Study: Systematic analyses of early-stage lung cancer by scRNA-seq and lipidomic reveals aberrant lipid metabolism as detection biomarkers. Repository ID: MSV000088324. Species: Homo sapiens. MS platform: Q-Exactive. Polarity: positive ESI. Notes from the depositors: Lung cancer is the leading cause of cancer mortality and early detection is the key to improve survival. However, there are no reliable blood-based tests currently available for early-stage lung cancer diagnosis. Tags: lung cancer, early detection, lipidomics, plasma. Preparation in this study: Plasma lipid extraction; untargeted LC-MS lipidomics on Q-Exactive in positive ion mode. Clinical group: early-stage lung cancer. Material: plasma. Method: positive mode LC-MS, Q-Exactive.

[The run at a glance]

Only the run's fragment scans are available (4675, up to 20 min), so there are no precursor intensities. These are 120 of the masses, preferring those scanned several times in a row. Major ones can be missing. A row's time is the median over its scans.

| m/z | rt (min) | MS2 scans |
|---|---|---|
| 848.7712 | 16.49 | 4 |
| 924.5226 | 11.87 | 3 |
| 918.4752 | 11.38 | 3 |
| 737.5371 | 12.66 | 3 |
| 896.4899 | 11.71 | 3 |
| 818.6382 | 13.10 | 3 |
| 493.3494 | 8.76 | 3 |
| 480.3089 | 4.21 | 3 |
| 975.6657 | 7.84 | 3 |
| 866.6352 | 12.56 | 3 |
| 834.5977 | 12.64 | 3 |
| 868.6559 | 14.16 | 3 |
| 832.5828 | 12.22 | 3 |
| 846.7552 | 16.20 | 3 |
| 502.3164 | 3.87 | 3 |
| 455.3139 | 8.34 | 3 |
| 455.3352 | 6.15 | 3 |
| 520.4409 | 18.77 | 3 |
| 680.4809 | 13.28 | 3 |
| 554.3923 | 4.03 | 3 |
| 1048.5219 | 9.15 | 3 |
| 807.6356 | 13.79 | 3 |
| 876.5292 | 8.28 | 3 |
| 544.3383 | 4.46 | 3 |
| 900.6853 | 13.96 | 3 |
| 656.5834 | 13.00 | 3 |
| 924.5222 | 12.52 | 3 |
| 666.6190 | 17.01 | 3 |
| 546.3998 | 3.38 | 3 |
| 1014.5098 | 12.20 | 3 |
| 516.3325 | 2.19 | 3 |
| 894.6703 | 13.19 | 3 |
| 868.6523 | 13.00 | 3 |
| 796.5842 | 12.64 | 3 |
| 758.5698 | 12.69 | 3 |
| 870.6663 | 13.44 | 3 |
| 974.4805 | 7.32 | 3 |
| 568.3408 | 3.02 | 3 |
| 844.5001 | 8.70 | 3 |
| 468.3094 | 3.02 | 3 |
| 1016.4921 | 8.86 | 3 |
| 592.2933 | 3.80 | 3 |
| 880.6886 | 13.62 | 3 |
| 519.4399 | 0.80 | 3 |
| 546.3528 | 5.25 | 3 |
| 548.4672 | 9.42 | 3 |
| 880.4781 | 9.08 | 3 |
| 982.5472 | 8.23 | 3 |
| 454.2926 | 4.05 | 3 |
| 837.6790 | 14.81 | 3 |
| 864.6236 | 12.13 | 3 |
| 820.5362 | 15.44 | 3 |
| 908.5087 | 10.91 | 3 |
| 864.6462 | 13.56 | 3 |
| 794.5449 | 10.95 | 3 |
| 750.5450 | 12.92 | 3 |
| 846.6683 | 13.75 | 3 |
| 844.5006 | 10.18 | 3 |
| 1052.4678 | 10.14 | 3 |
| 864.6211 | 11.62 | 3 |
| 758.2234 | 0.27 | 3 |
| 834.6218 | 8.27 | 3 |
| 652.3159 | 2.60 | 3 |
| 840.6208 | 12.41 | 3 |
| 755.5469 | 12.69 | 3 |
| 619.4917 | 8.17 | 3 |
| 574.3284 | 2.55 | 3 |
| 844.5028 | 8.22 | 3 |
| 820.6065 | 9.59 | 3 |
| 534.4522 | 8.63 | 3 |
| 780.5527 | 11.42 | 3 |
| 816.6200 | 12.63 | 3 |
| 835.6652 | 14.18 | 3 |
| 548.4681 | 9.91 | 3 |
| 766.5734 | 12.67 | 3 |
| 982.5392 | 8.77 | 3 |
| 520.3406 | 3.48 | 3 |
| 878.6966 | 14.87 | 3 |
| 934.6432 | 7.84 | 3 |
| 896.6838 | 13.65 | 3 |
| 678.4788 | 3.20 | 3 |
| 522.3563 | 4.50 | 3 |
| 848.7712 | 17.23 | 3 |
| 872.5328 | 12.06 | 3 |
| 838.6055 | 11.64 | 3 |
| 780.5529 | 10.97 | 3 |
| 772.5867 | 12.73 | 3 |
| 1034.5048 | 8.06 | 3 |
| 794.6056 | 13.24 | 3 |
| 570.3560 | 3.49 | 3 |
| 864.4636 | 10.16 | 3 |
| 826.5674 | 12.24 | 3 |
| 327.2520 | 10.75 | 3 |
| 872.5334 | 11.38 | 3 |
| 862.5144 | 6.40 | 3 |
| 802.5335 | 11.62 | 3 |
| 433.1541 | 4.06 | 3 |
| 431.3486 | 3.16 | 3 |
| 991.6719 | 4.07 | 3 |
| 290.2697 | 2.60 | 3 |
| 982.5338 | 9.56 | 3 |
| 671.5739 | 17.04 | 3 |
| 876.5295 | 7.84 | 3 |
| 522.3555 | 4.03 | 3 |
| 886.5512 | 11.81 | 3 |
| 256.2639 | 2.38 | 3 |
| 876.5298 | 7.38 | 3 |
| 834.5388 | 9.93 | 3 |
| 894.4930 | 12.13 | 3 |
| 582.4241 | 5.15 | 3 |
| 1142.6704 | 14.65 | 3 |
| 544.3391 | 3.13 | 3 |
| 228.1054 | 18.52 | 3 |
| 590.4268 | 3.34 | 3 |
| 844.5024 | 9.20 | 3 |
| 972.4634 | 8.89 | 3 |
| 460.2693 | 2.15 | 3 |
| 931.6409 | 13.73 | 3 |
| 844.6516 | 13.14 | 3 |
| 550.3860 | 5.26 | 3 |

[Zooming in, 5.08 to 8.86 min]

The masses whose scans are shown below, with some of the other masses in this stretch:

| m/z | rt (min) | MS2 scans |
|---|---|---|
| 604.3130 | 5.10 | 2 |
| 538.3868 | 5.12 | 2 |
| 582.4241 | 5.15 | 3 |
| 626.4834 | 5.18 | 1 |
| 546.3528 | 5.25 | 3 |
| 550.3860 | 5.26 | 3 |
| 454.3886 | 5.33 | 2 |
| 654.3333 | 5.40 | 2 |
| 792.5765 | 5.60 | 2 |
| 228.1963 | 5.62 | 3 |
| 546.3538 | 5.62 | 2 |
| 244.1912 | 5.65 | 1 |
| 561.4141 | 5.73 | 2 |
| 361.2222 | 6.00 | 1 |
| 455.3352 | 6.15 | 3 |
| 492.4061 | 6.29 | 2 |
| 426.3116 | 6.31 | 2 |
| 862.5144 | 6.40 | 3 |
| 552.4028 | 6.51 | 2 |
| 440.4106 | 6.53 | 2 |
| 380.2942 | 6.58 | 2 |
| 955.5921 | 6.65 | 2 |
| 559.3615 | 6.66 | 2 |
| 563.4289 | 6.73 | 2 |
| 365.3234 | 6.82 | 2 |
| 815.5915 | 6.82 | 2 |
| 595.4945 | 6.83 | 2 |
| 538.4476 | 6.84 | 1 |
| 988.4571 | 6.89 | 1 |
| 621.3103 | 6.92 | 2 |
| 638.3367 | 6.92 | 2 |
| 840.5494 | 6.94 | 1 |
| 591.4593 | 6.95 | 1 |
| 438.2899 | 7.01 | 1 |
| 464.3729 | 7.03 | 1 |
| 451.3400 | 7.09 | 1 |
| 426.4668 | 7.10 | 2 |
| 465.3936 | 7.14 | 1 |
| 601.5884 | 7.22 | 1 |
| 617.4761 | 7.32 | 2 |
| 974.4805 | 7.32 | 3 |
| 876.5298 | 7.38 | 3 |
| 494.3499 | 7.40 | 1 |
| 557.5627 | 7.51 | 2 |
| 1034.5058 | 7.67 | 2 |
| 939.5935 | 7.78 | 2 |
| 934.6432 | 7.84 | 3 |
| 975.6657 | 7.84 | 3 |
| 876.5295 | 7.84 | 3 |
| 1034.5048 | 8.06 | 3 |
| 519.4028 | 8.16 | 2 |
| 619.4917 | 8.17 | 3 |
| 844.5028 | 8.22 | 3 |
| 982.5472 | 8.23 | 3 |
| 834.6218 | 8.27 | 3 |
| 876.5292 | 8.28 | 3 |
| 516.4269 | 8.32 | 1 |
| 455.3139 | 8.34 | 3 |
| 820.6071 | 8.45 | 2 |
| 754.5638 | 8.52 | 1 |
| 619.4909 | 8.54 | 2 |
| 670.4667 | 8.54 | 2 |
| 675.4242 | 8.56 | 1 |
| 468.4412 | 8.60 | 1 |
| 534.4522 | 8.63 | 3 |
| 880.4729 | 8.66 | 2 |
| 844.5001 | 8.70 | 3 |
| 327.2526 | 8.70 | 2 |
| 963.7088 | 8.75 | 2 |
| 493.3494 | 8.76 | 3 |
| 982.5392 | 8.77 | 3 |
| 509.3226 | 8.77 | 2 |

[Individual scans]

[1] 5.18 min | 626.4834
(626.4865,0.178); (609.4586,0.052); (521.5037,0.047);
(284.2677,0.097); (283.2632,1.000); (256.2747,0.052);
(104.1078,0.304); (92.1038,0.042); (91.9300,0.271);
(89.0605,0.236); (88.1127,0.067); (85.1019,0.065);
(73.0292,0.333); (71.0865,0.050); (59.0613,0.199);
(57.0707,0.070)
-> The ion is C32H68NO10+. Likely class: Fatty Acyls.
Fragment ions:
  57.0707 = C4H9+
  71.0865 = C5H11+
  73.0292 = C3H5O2+
  85.1019 = C6H13+
  89.0605 = C4H9O2+
  283.2632 = C18H35O2+
  609.4586 = C32H65O10+
  626.4865 = C32H68NO10+ (precursor)

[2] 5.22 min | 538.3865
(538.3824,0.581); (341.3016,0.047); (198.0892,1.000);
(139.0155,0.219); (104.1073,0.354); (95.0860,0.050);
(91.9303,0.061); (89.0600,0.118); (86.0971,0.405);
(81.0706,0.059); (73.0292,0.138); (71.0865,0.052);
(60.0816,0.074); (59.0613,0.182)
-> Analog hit: LPC 18:0 | [M+H]+ | delta +14.0157 | +CH2. (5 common, 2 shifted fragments) That gives C27H56NO7P ([M+H]+). The link is tentative.
Fragment ions:
  81.0706 = C6H9+
  86.0971 = C5H12N+
  95.0860 = C7H11+
  104.1073 = C5H14NO+
  139.0155 = C3H8O4P+
  198.0892 = C6H17NO4P+

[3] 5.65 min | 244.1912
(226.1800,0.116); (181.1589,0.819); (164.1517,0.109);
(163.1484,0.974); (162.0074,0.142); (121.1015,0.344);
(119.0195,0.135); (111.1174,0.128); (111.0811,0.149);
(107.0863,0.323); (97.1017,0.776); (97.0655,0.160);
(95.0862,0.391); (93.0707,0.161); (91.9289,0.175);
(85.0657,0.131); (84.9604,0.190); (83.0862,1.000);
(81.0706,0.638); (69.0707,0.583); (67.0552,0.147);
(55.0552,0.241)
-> Likely formula C13H25NO3 ([M+H]+, ion C13H26NO3+). Likely class: Fatty Acyls.
Possible structures for C13H25NO3 [M+H]+ (probability):
  13-amino-13-oxotridecanoic acid, NC(=O)CCCCCCCCCCCC(=O)O (in silico) (13%)
  not listed (87%)
Fragment ions:
  55.0552 = C4H7+
  67.0552 = C5H7+
  69.0707 = C5H9+
  81.0706 = C6H9+
  83.0862 = C6H11+
  85.0657 = C5H9O+
  93.0707 = C7H9+
  95.0862 = C7H11+
  97.0655 = C6H9O+
  97.1017 = C7H13+
  107.0863 = C8H11+
  111.0811 = C7H11O+
  111.1174 = C8H15+
  121.1015 = C9H13+
  163.1484 = C12H19+
  181.1589 = C12H21O+
  226.1800 = C13H24NO2+

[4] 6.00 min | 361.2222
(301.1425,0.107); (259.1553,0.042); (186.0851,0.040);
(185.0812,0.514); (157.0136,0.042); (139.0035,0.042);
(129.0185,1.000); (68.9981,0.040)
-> Putatively Tributyl citrate (C18H32O7, [M+H]+): O=C(CC(O)(CC(=O)OCCCC)C(=O)OCCCC)OCCCC No standard was run, so an isomer is possible. Compound class: Organic acids and derivatives > Carboxylic acids and derivatives.
Fragment ions:
  68.9981 = C3HO2+
  129.0185 = C5H5O4+
  157.0136 = C6H5O5+
  185.0812 = C9H13O4+

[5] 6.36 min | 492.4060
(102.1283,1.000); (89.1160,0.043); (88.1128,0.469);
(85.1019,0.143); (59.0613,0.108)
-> The ion is C30H54NO4+. Likely class: Benzene and substituted derivatives.
Fragment ions:
  85.1019 = C6H13+

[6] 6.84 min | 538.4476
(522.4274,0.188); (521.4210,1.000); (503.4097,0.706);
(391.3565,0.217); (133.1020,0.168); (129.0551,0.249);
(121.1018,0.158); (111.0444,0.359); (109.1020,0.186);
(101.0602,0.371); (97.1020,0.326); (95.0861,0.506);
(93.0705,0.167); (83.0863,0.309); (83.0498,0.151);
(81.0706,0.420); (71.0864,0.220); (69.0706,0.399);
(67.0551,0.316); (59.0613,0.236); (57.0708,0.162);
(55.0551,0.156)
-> Level 4: C32H56O5 | [M+NH4]+.
Fragment ions:
  55.0551 = C4H7+
  57.0708 = C4H9+
  67.0551 = C5H7+
  69.0706 = C5H9+
  71.0864 = C5H11+
  81.0706 = C6H9+
  83.0498 = C5H7O+
  83.0863 = C6H11+
  93.0705 = C7H9+
  95.0861 = C7H11+
  97.1020 = C7H13+
  101.0602 = C5H9O2+
  109.1020 = C8H13+
  111.0444 = C6H7O2+
  121.1018 = C9H13+
  129.0551 = C6H9O3+
  133.1020 = C10H13+
  391.3565 = C26H47O2+
  503.4097 = C32H55O4+
  521.4210 = C32H57O5+

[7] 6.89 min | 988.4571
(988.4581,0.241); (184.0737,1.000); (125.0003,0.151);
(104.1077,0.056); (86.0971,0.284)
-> Fragments with one fitting formula: 104.1077 C5H14NO+, 86.0971 C5H12N+. No formula scored well. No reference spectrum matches.

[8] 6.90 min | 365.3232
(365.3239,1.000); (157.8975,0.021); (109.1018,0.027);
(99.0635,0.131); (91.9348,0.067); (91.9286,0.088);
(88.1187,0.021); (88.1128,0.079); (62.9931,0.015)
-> Fragments with one fitting formula: 109.1018 C8H13+, 88.1128 C5H14N+. No formula scored well. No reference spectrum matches.

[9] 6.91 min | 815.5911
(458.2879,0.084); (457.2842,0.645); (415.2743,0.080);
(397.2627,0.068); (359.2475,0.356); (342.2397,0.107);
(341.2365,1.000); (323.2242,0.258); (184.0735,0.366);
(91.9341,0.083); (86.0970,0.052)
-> Ion formula probably C44H84N2O9P+. Another ion of the same compound would help confirm this.
Fragment ions:
  86.0970 = C5H12N+
  184.0735 = C5H15NO4P+

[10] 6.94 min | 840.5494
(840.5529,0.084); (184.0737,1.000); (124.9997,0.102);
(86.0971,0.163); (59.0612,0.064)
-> Level 4: C49H79NO8P+.
Fragment ions:
  86.0971 = C5H12N+
  124.9997 = C2H6O4P+
  184.0737 = C5H15NO4P+
  840.5529 = C49H79NO8P+ (precursor)

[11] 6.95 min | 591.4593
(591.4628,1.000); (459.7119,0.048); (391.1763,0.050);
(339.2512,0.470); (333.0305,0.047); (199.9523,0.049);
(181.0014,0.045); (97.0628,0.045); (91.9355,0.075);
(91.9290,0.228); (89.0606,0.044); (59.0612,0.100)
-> Fragments with one fitting formula: 89.0606 C4H9O2+, 59.0612 C2H7N2+. No formula scored well. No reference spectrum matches.

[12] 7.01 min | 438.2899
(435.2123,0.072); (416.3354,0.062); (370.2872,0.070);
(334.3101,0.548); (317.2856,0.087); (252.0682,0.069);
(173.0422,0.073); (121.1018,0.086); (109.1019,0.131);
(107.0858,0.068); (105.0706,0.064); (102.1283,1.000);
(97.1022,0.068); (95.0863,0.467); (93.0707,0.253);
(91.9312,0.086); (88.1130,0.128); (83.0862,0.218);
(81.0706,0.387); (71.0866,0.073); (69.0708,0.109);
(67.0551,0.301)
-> Fragments with one fitting formula: 121.1018 C9H13+, 109.1019 C8H13+, 107.0858 C8H11+, 105.0706 C8H9+, 102.1283 C6H16N+, 97.1022 C7H13+, 95.0863 C7H11+, 93.0707 C7H9+, 88.1130 C5H14N+, 83.0862 C6H11+, 81.0706 C6H9+, 71.0866 C5H11+, 69.0708 C5H9+, 67.0551 C5H7+. No formula scored well. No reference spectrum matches.

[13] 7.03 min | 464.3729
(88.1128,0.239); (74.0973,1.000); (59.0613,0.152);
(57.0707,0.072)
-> Ion formula probably C28H50NO4+. A better scan would help confirm this.
Fragment ions:
  57.0707 = C4H9+
  74.0973 = C4H12N+
  88.1128 = C5H14N+

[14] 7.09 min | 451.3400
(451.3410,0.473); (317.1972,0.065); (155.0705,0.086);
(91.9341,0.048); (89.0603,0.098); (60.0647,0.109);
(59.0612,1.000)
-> Fragments with one fitting formula: 89.0603 C4H9O2+, 59.0612 C2H7N2+. No formula scored well. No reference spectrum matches.

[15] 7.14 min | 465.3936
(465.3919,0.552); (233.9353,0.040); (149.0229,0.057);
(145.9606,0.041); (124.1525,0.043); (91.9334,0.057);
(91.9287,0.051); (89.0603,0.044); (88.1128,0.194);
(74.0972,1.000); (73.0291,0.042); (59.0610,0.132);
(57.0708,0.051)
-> Fragments with one fitting formula: 88.1128 C5H14N+, 74.0972 C4H12N+, 59.0610 C2H7N2+, 57.0708 C4H9+. No formula scored well. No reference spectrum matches.

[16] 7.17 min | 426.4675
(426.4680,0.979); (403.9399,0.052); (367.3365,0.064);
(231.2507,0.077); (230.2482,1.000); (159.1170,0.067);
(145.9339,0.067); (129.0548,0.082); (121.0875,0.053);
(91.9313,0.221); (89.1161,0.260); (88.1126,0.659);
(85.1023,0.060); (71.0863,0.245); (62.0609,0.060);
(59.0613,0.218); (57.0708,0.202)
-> The ion is C28H60NO+.
Fragment ions:
  57.0708 = C4H9+
  62.0609 = C2H8NO+
  71.0863 = C5H11+
  85.1023 = C6H13+
  88.1126 = C5H14N+
  230.2482 = C14H32NO+
  426.4680 = C28H60NO+ (precursor)

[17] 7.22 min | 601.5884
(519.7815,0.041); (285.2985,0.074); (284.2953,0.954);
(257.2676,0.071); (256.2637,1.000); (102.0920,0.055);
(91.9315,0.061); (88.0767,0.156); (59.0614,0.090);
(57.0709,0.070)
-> Candidate ion formulas, none certain: C36H77N2O4+ 0.81. If C36H77N2O4+: assigned ions: 284.2953 C18H38NO+, 256.2637 C16H34NO+, 102.0920 C5H12NO+, 88.0767 C4H10NO+, 59.0614 C2H7N2+, 57.0709 C4H9+. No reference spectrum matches.

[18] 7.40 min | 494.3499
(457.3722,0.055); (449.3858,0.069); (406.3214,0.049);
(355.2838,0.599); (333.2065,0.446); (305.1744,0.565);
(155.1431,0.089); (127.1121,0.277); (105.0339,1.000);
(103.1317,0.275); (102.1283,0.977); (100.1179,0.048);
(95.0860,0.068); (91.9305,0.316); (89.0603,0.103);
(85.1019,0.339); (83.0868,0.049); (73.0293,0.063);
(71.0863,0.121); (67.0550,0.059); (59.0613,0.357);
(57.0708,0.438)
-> The ion is C28H48NO6+. Likely class: Glycerolipids.
Fragment ions:
  57.0708 = C4H9+
  67.0550 = C5H7+
  71.0863 = C5H11+
  73.0293 = C3H5O2+
  83.0868 = C6H11+
  85.1019 = C6H13+
  95.0860 = C7H11+
  105.0339 = C7H5O+
  127.1121 = C8H15O+
  155.1431 = C10H19O+
  305.1744 = C18H25O4+
  333.2065 = C20H29O4+
  355.2838 = C21H39O4+
  406.3214 = C21H44NO6+

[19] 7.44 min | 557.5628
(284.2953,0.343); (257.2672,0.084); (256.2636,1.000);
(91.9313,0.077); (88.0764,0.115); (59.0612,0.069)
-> Candidate ion formulas, none certain: C34H73N2O3+ 0.56. The first would be C34H72N2O3 as [M+H]+. If C34H73N2O3+: peaks explained: 284.2953 C18H38NO+, 256.2636 C16H34NO+, 88.0764 C4H10NO+, 59.0612 C2H7N2+. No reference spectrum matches.

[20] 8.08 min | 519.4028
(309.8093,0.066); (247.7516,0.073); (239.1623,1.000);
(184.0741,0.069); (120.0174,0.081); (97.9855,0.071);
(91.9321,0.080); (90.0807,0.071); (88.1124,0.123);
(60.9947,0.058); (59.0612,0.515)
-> Fragments with one fitting formula: 88.1124 C5H14N+, 59.0612 C2H7N2+. No formula scored well. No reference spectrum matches.

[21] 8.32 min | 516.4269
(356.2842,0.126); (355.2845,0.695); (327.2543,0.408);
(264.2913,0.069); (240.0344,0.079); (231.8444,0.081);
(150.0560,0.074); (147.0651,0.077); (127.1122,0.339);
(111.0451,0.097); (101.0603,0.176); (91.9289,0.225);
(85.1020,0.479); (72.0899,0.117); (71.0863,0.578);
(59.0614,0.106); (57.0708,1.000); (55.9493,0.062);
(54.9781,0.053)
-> Candidate ion formulas, none certain: C29H58NO6+ 0.83. If C29H58NO6+: fragments: 356.2842 C20H38NO4+, 355.2845 C21H39O4+, 327.2543 C19H35O4+, 150.0560 C8H8NO2+, 147.0651 C6H11O4+, 127.1122 C8H15O+, 111.0451 C6H7O2+, 101.0603 C5H9O2+, 85.1020 C6H13+, 71.0863 C5H11+, 57.0708 C4H9+. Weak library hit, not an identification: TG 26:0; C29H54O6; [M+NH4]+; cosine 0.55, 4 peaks.

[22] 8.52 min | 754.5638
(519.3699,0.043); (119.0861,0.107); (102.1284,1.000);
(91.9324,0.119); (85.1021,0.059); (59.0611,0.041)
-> Fragments with one fitting formula: 119.0861 C9H11+, 102.1284 C6H16N+, 85.1021 C6H13+. No formula scored well. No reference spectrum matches.

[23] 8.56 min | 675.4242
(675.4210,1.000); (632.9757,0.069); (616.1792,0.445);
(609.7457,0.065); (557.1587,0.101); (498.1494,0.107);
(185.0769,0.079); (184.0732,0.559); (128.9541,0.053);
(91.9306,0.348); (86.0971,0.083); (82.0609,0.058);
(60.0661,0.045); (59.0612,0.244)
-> Fragments with one fitting formula: 86.0971 C5H12N+, 59.0612 C2H7N2+. No formula scored well. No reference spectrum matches.

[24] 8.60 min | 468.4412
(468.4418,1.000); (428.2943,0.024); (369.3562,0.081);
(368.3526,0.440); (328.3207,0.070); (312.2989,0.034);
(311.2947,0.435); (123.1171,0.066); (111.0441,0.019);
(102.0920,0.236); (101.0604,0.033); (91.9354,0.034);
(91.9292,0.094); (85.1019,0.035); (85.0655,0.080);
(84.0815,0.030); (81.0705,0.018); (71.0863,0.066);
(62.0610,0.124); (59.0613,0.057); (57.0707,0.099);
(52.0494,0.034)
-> [M+H]+ of C29H57NO3; a weak lead is CCCCCCCCCCCCCCCCCC(=O)OCCN1C(C)(C)CC(O)CC1(C)C or something close to it. Likely class: Fatty Acyls.
Fragment ions:
  57.0707 = C4H9+
  62.0610 = C2H8NO+
  71.0863 = C5H11+
  81.0705 = C6H9+
  84.0815 = C5H10N+
  85.0655 = C5H9O+
  85.1019 = C6H13+
  101.0604 = C5H9O2+
  102.0920 = C5H12NO+
  111.0441 = C6H7O2+
  123.1171 = C9H15+
  311.2947 = C20H39O2+
  328.3207 = C20H42NO2+
  368.3526 = C23H46NO2+
  468.4418 = C29H58NO3+ (precursor)

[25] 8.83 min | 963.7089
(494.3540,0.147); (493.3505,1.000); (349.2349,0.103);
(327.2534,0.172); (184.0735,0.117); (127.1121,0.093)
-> The ion is C54H100NaO12+. Likely class: Glycerolipids.
Fragment ions:
  127.1121 = C8H15O+
  349.2349 = C19H34NaO4+

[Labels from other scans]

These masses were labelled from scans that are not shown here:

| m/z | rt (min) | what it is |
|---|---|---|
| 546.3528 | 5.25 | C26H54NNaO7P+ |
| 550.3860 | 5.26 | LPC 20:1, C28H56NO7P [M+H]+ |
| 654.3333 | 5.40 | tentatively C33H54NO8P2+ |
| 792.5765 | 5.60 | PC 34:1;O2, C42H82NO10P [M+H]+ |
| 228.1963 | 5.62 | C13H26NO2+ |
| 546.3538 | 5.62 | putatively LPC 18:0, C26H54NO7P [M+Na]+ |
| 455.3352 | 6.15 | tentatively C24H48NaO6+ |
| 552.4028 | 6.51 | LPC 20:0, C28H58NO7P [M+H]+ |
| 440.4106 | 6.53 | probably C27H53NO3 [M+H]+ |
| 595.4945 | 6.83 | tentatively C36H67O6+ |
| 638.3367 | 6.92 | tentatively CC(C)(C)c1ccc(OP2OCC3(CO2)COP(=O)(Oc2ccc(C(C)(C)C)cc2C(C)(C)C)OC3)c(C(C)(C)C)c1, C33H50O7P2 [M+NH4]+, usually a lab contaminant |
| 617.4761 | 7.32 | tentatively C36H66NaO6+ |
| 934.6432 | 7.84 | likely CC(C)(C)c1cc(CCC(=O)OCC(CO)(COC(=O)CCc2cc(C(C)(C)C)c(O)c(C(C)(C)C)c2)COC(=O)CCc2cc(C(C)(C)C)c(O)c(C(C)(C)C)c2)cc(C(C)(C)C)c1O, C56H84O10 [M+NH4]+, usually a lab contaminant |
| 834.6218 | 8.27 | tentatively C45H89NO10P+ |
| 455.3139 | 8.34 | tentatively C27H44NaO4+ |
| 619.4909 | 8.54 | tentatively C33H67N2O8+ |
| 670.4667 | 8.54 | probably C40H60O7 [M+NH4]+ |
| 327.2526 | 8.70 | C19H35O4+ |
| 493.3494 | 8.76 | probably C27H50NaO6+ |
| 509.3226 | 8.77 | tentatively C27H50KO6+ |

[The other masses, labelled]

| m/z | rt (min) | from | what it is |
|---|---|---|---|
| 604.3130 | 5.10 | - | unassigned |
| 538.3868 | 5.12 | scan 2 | probably C27H56NO7P [M+H]+ |
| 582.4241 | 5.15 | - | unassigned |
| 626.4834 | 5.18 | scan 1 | C32H68NO10+ |
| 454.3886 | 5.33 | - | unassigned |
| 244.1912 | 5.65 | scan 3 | probably C13H25NO3 [M+H]+ |
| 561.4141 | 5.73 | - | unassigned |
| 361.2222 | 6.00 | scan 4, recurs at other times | putatively Tributyl citrate, C18H32O7 [M+H]+, usually a lab contaminant (perhaps background, or a peak's tail) |
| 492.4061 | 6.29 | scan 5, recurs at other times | C30H54NO4+ (perhaps background, or a peak's tail) |
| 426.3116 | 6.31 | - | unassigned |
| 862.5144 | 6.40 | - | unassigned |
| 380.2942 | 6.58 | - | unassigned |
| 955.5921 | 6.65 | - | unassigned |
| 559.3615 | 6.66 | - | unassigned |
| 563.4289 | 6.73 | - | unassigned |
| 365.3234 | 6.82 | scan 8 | unassigned |
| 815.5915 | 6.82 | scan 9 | tentatively C44H84N2O9P+ |
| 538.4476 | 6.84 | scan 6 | probably C32H56O5 [M+NH4]+ |
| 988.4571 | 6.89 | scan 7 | unassigned |
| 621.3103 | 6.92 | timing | probably [M+H]+ of the molecule that gives 638.3367 (C33H50O7P2), usually a lab contaminant |
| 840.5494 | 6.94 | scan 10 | C49H79NO8P+ |
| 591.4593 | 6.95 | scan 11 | unassigned |
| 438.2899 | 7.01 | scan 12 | unassigned |
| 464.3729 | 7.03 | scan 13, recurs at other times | tentatively C28H50NO4+ (perhaps background, or a peak's tail) |
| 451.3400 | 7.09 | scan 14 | unassigned |
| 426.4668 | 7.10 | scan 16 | C28H60NO+ |
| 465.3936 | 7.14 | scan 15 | unassigned |
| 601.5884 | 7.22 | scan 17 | unassigned |
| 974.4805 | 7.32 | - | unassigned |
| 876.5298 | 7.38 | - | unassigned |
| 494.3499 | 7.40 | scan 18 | C28H48NO6+ |
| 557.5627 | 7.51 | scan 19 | unassigned |
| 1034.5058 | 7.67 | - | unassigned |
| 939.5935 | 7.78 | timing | probably [M+Na]+ of the molecule that gives 934.6432 (C56H84O10), usually a lab contaminant |
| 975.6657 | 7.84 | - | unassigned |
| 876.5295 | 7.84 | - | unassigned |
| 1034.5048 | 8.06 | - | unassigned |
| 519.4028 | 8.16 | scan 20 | unassigned |
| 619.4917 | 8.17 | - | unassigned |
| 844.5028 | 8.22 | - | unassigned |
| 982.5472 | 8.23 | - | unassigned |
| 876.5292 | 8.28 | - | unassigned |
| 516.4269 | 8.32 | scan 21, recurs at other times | unassigned (perhaps background, or a peak's tail) |
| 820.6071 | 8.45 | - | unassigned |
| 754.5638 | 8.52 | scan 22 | unassigned |
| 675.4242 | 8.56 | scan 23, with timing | probably [M+Na]+ of the molecule that gives 670.4667 (C40H60O7) |
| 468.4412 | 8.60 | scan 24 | tentatively CCCCCCCCCCCCCCCCCC(=O)OCCN1C(C)(C)CC(O)CC1(C)C or an isomer, C29H57NO3 [M+H]+, usually a lab contaminant |
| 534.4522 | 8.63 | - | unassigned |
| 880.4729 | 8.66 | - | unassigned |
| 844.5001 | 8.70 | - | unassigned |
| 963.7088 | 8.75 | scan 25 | C54H100NaO12+ |
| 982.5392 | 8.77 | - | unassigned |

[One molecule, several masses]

- At 6.92 min, 2 masses probably come from one molecule, tentatively CC(C)(C)c1ccc(OP2OCC3(CO2)COP(=O)(Oc2ccc(C(C)(C)C)cc2C(C)(C)C)OC3)c(C(C)(C)C)c1 (C33H50O7P2), usually a lab contaminant: 638.3367 [M+NH4]+ and 621.3103 [M+H]+.
- At 7.84 min, 2 masses probably come from one molecule, likely CC(C)(C)c1cc(CCC(=O)OCC(CO)(COC(=O)CCc2cc(C(C)(C)C)c(O)c(C(C)(C)C)c2)COC(=O)CCc2cc(C(C)(C)C)c(O)c(C(C)(C)C)c2)cc(C(C)(C)C)c1O (C56H84O10), usually a lab contaminant: 934.6432 [M+NH4]+ and 939.5935 [M+Na]+.
- At 8.54 min, 2 masses probably come from one molecule, C40H60O7: 670.4667 [M+NH4]+ and 675.4242 [M+Na]+.